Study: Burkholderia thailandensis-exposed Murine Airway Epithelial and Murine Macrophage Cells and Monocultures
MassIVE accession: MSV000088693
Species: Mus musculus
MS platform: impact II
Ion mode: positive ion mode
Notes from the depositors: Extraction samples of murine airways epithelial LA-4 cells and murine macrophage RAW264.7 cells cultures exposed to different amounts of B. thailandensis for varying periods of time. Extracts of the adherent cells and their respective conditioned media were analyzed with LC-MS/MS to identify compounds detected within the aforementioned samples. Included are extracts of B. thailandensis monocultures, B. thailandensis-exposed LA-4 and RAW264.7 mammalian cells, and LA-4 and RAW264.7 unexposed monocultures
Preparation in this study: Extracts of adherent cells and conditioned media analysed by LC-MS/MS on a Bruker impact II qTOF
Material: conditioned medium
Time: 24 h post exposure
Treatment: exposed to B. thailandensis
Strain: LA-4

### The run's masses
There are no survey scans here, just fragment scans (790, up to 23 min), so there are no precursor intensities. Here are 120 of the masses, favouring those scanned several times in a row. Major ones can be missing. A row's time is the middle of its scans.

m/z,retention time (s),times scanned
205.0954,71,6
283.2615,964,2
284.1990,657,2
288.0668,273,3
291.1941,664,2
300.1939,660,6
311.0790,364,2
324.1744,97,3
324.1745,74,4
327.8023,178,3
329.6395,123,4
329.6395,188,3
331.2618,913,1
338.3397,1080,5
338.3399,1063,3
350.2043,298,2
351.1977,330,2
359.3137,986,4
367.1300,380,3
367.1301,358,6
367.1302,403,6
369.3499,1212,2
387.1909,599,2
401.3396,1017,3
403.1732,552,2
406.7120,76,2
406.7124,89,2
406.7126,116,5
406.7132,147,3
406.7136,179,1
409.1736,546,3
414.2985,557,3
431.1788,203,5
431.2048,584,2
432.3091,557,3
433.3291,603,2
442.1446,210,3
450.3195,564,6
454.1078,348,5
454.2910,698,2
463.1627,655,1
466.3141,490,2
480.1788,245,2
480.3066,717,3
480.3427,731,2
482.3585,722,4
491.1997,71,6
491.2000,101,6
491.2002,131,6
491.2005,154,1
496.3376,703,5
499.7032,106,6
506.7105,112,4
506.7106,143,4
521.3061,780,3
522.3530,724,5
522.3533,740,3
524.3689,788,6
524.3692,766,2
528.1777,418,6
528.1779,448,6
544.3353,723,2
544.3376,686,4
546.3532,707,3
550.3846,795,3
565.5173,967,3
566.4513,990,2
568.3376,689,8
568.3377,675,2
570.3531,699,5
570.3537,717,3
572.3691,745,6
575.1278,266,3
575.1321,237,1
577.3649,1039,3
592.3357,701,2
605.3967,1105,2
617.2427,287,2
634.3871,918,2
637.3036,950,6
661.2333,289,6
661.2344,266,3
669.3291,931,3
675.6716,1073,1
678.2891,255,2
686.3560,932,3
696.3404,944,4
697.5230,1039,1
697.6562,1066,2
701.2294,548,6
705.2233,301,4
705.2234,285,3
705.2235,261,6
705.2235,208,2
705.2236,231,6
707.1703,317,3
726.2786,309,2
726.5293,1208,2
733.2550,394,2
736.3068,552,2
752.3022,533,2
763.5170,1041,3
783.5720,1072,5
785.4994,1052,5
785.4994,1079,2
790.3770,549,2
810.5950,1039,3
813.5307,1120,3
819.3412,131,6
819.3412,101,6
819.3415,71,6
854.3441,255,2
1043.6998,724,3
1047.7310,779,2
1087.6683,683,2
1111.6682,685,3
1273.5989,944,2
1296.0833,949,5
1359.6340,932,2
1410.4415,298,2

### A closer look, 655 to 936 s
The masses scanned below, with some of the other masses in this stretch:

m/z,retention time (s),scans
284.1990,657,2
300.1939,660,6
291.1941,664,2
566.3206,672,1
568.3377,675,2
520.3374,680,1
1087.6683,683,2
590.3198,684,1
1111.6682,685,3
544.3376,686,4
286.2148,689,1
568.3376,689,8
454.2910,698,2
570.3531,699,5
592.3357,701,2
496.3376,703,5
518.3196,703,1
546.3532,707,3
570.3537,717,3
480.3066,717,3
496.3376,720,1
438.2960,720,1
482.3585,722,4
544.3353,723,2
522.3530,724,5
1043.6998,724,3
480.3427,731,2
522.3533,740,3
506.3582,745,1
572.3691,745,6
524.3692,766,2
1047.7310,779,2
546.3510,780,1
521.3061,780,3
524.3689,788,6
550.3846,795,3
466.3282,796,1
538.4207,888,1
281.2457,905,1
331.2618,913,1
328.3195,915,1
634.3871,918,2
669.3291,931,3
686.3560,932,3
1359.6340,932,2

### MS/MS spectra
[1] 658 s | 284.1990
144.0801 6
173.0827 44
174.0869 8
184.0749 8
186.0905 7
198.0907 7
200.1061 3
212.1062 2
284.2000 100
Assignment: Tentatively 3-methyl-2-[(E)-non-2-enyl]-1H-quinolin-4-one, CCCCCCC=CCc1[nH]c2ccccc2c(=O)c1C (C19H25NO, [M+H]+).
Peaks: 144.0801 C10H10N+ | 173.0827 C11H11NO+• | 184.0749 C12H10NO+ | 186.0905 C12H12NO+ loss of C7H14 | 198.0907 C13H12NO+ loss of C6H14 | 200.1061 C13H14NO+ loss of C6H12 | 212.1062 C14H14NO+ loss of C5H12 | 284.2000 precursor
Ranked candidates for C19H25NO [M+H]+: 0.62 3-methyl-2-[(E)-non-2-enyl]-1H-quinolin-4-one, CCCCCCC=CCc1[nH]c2ccccc2c(=O)c1C | 0.06 2-methyl-3-[(Z)-non-2-enyl]-1H-quinolin-4-one, CCCCCCC=CCc1c(C)[nH]c2ccccc2c1=O | 0.32 none of these

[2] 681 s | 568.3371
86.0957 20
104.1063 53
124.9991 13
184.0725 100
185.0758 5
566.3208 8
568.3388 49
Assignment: A weak lead: LPC 22:6, C30H50NO7P, [M+H]+.
Peaks: 86.0957 C5H12N+ | 104.1063 C5H14NO+ | 124.9991 C2H6O4P+ | 184.0725 C5H15NO4P+ | 568.3388 precursor

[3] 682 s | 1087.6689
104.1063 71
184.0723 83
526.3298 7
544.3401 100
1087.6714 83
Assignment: Ion formula C56H101N2O14P2+; adduct and structure open.
Peaks: 104.1063 C5H14NO+ | 184.0723 C5H15NO4P+ | 1087.6714 precursor

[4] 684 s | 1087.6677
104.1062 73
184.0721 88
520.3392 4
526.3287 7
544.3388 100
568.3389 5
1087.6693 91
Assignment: Ion formula C56H101N2O14P2+; adduct and structure open.
Peaks: 104.1062 C5H14NO+ | 184.0721 C5H15NO4P+ | 1087.6693 precursor

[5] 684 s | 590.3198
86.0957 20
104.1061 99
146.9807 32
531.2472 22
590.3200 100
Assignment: Comes out with scan 2, and the two masses fit one molecule, C30H50NO7P, as [M+H]+ there and [M+Na]+ here. A weak lead: LPC 22:6, C30H50NO7P, [M+Na]+.
Peaks: 86.0957 C5H12N+ | 104.1061 C5H14NO+ | 146.9807 C2H5NaO4P+ | 531.2472 C27H41NaO7P+ loss of C3H9N | 590.3200 precursor

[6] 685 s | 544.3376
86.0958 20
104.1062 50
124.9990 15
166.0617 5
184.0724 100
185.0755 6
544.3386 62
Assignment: Lipid: LPC 20:4 (C28H50NO7P, [M+H]+).
Peaks: 86.0958 C5H12N+ | 104.1062 C5H14NO+ | 124.9990 C2H6O4P+ | 166.0617 C5H13NO3P+ | 184.0724 C5H15NO4P+ | 544.3386 precursor

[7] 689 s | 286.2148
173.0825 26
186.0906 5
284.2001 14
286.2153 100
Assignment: Likely HMNQ, CCCCCCCCCc1[nH]c2ccccc2c(=O)c1C (C19H27NO, [M+H]+).
Peaks: 173.0825 C11H11NO+• | 186.0906 C12H12NO+ (*CCc1[nH]c2ccccc2c(=O)c1C) | 286.2153 precursor
Ranked candidates for C19H27NO [M+H]+: 0.76 HMNQ, CCCCCCCCCc1[nH]c2ccccc2c(=O)c1C | 0.05 3-methyl-2-nonan-5-yl-1H-quinolin-4-one, CCCCC(CCCC)c1[nH]c2ccccc2c(=O)c1C | 0.19 none of these

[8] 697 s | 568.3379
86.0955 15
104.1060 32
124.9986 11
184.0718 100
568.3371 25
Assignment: A weak lead: LPC 22:6, C30H50NO7P, [M+H]+.
Peaks: 86.0955 C5H12N+ | 104.1060 C5H14NO+ | 124.9986 C2H6O4P+ | 184.0718 C5H15NO4P+ | 568.3371 precursor

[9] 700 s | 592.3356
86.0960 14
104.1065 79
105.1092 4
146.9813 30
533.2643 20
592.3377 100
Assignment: Low-mass fragments fit 104.1065 C5H14NO+, 86.0960 C5H12N+.

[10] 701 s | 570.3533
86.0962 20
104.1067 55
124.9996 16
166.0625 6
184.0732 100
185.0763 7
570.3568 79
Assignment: Lipid: LPC 22:5 (C30H52NO7P, [M+H]+). Double-bond position and branching are not determined.
Peaks: 86.0962 C5H12N+ | 104.1067 C5H14NO+ | 124.9996 C2H6O4P+ | 166.0625 C5H13NO3P+ | 184.0732 C5H15NO4P+ | 570.3568 precursor

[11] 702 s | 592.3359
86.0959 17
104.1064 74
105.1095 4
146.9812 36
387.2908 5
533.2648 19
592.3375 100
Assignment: Comes out with scan 10, and together they fit one molecule, C30H52NO7P, as [M+H]+ there and [M+Na]+ here. Without that clue: Low-mass fragments fit 104.1064 C5H14NO+, 86.0959 C5H12N+.

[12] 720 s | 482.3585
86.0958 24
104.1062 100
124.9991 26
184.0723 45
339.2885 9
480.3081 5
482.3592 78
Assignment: Likely the lipid LPC O-16:0 (C24H52NO6P, [M+H]+).
Peaks: 86.0958 C5H12N+ | 104.1062 C5H14NO+ | 124.9991 C2H6O4P+ | 184.0723 C5H15NO4P+ | 339.2885 C21H39O3+ | 482.3592 precursor

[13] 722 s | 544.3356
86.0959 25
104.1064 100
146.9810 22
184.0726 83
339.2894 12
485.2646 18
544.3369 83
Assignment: A weak lead: LPC 20:4, C28H50NO7P, [M+H]+.
Peaks: 86.0959 C5H12N+ | 104.1064 C5H14NO+ | 184.0726 C5H15NO4P+ | 339.2894 C24H37N+• | 485.2646 C25H42O7P+ loss of C3H9N | 544.3369 precursor

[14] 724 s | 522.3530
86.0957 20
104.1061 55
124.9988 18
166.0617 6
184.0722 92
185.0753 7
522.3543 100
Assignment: [M+H]+ of LPC 18:1, C26H52NO7P (rule-based lipid annotation).
Peaks: 86.0957 C5H12N+ | 104.1061 C5H14NO+ | 124.9988 C2H6O4P+ | 166.0617 C5H13NO3P+ | 184.0722 C5H15NO4P+ | 522.3543 precursor

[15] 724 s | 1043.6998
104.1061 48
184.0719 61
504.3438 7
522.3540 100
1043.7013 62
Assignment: Appears at about the same time as scan 14, and together they fit one molecule, C26H52NO7P, as [M+H]+ there and [2M+H]+ here. The ion is then C52H105N2O14P2+.
Peaks: 104.1061 C5H14NO+ | 184.0719 C5H15NO4P+ | 1043.7013 precursor

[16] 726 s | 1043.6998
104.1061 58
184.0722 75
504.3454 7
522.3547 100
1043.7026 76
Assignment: Elutes with scan 14, and together they fit one molecule, C26H52NO7P, as [M+H]+ there and [2M+H]+ here. That would make the ion C52H105N2O14P2+.
Peaks: 104.1061 C5H14NO+ | 184.0722 C5H15NO4P+ | 504.3454 C33H46NO3+ | 1043.7026 precursor

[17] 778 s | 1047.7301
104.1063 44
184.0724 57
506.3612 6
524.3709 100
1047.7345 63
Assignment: Ion formula C52H109N2O14P2+; adduct and structure open.
Peaks: 104.1063 C5H14NO+ | 184.0724 C5H15NO4P+ | 506.3612 C33H48NO3+ | 1047.7345 precursor

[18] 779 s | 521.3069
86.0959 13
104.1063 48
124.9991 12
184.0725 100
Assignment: Low-mass fragments fit 104.1063 C5H14NO+, 86.0959 C5H12N+.

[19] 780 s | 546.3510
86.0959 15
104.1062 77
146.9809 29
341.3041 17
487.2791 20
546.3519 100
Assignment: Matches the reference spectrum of LPC 18:0: C26H54NO7P, ion [M+Na]+.
Peaks: 86.0959 C5H12N+ | 104.1062 C5H14NO+ | 146.9809 C2H5NaO4P+ | 341.3041 C21H41O3+ | 546.3519 precursor

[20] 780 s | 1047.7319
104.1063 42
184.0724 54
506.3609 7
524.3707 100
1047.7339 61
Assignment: Appears at about the same time as scan 19, and the two masses fit one molecule, C26H54NO7P, as [M+Na]+ there and [2M+H]+ here. The ion is then C52H109N2O14P2+.

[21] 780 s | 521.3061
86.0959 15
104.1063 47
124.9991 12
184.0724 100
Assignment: Low-mass fragments fit 104.1063 C5H14NO+, 86.0959 C5H12N+.

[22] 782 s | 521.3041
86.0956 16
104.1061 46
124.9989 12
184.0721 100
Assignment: Low-mass fragments fit 104.1061 C5H14NO+, 86.0956 C5H12N+.

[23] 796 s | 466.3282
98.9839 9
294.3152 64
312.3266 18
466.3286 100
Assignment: Ion formula C23H49NO6P+; adduct and structure open. A better scan would help confirm this.

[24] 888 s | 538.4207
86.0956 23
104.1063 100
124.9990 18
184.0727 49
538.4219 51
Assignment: Ion C28H61NO6P+, likely [M+H]+ of C28H60NO6P; structure open.
Peaks: 86.0956 C5H12N+ | 104.1063 C5H14NO+ | 124.9990 C2H6O4P+ | 184.0727 C5H15NO4P+ | 538.4219 precursor

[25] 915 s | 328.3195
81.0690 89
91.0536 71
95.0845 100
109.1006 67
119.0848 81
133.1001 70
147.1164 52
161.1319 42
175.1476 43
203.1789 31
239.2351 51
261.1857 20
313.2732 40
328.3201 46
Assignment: Tentative composition C20H42NO2+. This spectrum alone may not be enough to confirm it.
Peaks: 81.0690 C6H9+ | 91.0536 C7H7+ | 95.0845 C7H11+ | 109.1006 C8H13+ | 119.0848 C9H11+ | 133.1001 C10H13+ | 147.1164 C11H15+ | 161.1319 C12H17+ | 175.1476 C13H19+ | 239.2351 C16H31O+ loss of C4H11NO | 328.3201 precursor

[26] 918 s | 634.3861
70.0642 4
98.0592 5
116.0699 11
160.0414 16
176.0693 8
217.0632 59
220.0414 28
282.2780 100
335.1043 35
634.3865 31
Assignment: Low-mass fragments fit 116.0699 C5H10NO2+. Tentative formulas, best first: C34H56N3O6S+, score 0.33.

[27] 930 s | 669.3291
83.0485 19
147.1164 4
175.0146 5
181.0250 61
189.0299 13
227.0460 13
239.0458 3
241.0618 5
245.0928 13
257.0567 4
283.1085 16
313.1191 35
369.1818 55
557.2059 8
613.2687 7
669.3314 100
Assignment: Ion C34H55O9P2+, likely [M+H]+ of C34H54O9P2; structure open.
Peaks: 83.0485 C5H7O+ | 147.1164 C11H15+ | 175.0146 C6H8O4P+ | 181.0250 C5H10O5P+ | 189.0299 C7H10O4P+ | 227.0460 C10H12O4P+ | 239.0458 C11H12O4P+ | 241.0618 C11H14O4P+ | 245.0928 C11H18O4P+ | 257.0567 C11H14O5P+ | 283.1085 C14H20O4P+ | 369.1818 C19H30O5P+ | 669.3314 precursor
Ranked candidates for C34H54O9P2 [M+H]+: 0.19 COP(=O)(OCC1(CO)COP(=O)(Oc2ccc(C(C)(C)C)cc2C(C)(C)C)OC1)Oc1ccc(C(C)(C)C)cc1C(C)(C)C (in silico) | 0.81 none of these

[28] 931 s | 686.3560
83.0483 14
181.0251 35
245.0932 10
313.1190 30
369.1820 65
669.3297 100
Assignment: Appears at about the same time as scan 27, and the two masses fit one molecule, C34H54O9P2, as [M+H]+ there and [M+NH4]+ here. The ion is then C34H58NO9P2+.
Peaks: 83.0483 C5H7O+ | 181.0251 C5H10O5P+ | 245.0932 C11H18O4P+ | 669.3297 C34H55O9P2+ loss of NH3

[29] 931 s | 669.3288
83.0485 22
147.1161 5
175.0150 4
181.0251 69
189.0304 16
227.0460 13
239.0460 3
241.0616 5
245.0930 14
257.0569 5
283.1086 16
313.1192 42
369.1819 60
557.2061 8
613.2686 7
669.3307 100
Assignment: Ion C34H55O9P2+, likely [M+H]+ of C34H54O9P2; structure open. A better scan would help confirm this.
Peaks: 83.0485 C5H7O+ | 147.1161 C11H15+ | 175.0150 C6H8O4P+ | 181.0251 C5H10O5P+ | 189.0304 C7H10O4P+ | 227.0460 C10H12O4P+ | 239.0460 C11H12O4P+ | 241.0616 C11H14O4P+ | 245.0930 C11H18O4P+ | 369.1819 C19H30O5P+ | 669.3307 precursor
Ranked candidates for C34H54O9P2 [M+H]+: 0.15 COP(=O)(OCC1(CO)COP(=O)(Oc2ccc(C(C)(C)C)cc2C(C)(C)C)OC1)Oc1ccc(C(C)(C)C)cc1C(C)(C)C (in silico) | 0.85 none of these

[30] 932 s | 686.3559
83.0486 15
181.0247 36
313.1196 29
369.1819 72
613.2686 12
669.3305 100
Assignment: Elutes with scan 27, and together they fit one molecule, C34H54O9P2, as [M+H]+ there and [M+NH4]+ here. The ion is then C34H58NO9P2+.
Peaks: 83.0486 C5H7O+ | 181.0247 C5H10O5P+ | 669.3305 C34H55O9P2+ loss of NH3

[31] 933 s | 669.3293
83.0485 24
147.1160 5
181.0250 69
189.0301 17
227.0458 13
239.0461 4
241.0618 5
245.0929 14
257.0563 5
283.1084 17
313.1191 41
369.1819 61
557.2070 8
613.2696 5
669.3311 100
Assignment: Ion C34H55O9P2+, likely [M+H]+ of C34H54O9P2; structure open. A better scan would help confirm this.
Peaks: 83.0485 C5H7O+ | 147.1160 C11H15+ | 181.0250 C5H10O5P+ | 189.0301 C7H10O4P+ | 227.0458 C10H12O4P+ | 239.0461 C11H12O4P+ | 241.0618 C11H14O4P+ | 245.0929 C11H18O4P+ | 257.0563 C11H14O5P+ | 283.1084 C14H20O4P+ | 369.1819 C19H30O5P+ | 669.3311 precursor
Ranked candidates for C34H54O9P2 [M+H]+: 0.15 COP(=O)(OCC1(CO)COP(=O)(Oc2ccc(C(C)(C)C)cc2C(C)(C)C)OC1)Oc1ccc(C(C)(C)C)cc1C(C)(C)C (in silico) | 0.85 none of these

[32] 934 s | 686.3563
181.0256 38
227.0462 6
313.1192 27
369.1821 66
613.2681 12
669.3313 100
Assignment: Appears at about the same time as scan 27, and the two masses fit one molecule, C34H54O9P2, as [M+H]+ there and [M+NH4]+ here. So this ion is probably C34H58NO9P2+.
Peaks: 181.0256 C5H10O5P+ | 227.0462 C10H12O4P+ | 613.2681 C30H47O9P2+ loss of C4H11N

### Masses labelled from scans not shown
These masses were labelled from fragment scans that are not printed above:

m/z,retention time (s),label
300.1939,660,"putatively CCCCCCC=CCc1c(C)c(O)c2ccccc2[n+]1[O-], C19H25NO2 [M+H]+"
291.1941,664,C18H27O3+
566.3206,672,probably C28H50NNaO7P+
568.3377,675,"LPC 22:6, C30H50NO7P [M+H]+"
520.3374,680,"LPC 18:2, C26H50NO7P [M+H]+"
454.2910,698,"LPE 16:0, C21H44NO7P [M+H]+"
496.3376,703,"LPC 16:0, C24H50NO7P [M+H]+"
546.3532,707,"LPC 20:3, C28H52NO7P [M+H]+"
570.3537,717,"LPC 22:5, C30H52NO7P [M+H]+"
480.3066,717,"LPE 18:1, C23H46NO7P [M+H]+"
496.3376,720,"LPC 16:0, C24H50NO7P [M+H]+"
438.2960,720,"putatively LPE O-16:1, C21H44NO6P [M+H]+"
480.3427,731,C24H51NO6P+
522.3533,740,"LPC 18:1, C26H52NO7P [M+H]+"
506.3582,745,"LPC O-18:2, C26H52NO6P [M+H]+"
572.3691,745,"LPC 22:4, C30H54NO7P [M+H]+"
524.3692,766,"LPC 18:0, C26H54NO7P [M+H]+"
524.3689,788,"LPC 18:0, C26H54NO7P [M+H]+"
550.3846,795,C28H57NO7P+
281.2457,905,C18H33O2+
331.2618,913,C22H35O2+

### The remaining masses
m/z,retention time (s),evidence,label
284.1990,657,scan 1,"tentatively 3-methyl-2-[(E)-non-2-enyl]-1H-quinolin-4-one, C19H25NO [M+H]+"
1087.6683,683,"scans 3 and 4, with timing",probably [2M+H]+ of the molecule that gives 544.3376 (LPC 20:4)
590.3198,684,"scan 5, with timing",probably [M+Na]+ of the molecule that gives 568.3376 (tentatively LPC 22:6)
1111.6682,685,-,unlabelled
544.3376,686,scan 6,"LPC 20:4, C28H50NO7P [M+H]+"
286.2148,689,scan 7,"likely HMNQ, C19H27NO [M+H]+"
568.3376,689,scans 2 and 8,"tentatively LPC 22:6, C30H50NO7P [M+H]+"
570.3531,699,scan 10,"LPC 22:5, C30H52NO7P [M+H]+"
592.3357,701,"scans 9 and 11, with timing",probably [M+Na]+ of the molecule that gives 570.3531 (LPC 22:5)
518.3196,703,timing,probably [M+Na]+ of the molecule that gives 496.3376 (LPC 16:0)
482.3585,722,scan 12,"likely LPC O-16:0, C24H52NO6P [M+H]+"
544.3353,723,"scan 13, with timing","tentatively LPC 20:4, C28H50NO7P [M+H]+, though it may just be [M+Na]+ of the molecule that gives 522.3530 (LPC 18:1)"
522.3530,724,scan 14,"LPC 18:1, C26H52NO7P [M+H]+"
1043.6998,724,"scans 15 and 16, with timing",probably [2M+H]+ of the molecule that gives 522.3530 (LPC 18:1)
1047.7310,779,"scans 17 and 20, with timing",probably [2M+H]+ of the molecule that gives 546.3510 (putatively LPC 18:0)
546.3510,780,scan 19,"putatively LPC 18:0, C26H54NO7P [M+Na]+"
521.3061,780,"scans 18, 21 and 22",unlabelled
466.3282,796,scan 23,probably C23H49NO6P+
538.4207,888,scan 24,probably C28H60NO6P [M+H]+
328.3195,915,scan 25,tentatively C20H42NO2+
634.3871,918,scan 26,unlabelled
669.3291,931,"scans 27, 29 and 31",probably C34H54O9P2 [M+H]+
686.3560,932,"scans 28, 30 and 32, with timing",probably [M+NH4]+ of the molecule that gives 669.3291 (C34H54O9P2)
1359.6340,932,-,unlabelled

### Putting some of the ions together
- At 686 s, 2 masses probably come from one molecule, LPC 20:4 (C28H50NO7P): 544.3376 [M+H]+ and 1087.6683 [2M+H]+.
- At 689 s, 2 masses probably come from one molecule, tentatively LPC 22:6 (C30H50NO7P): 568.3376 [M+H]+ and 590.3198 [M+Na]+.
- At 699 s, 2 masses probably come from one molecule, LPC 22:5 (C30H52NO7P): 570.3531 [M+H]+ and 592.3357 [M+Na]+.
- At 703 s, 2 masses probably come from one molecule, LPC 16:0 (C24H50NO7P): 496.3376 [M+H]+ and 518.3196 [M+Na]+.
- At 724 s, 2 masses probably come from one molecule, LPC 18:1 (C26H52NO7P): 522.3530 [M+H]+ and 1043.6998 [2M+H]+.
- At 780 s, 2 masses probably come from one molecule, putatively LPC 18:0 (C26H54NO7P): 546.3510 [M+Na]+ and 1047.7310 [2M+H]+.
- At 931 s, 2 masses probably come from one molecule, C34H54O9P2: 669.3291 [M+H]+ and 686.3560 [M+NH4]+.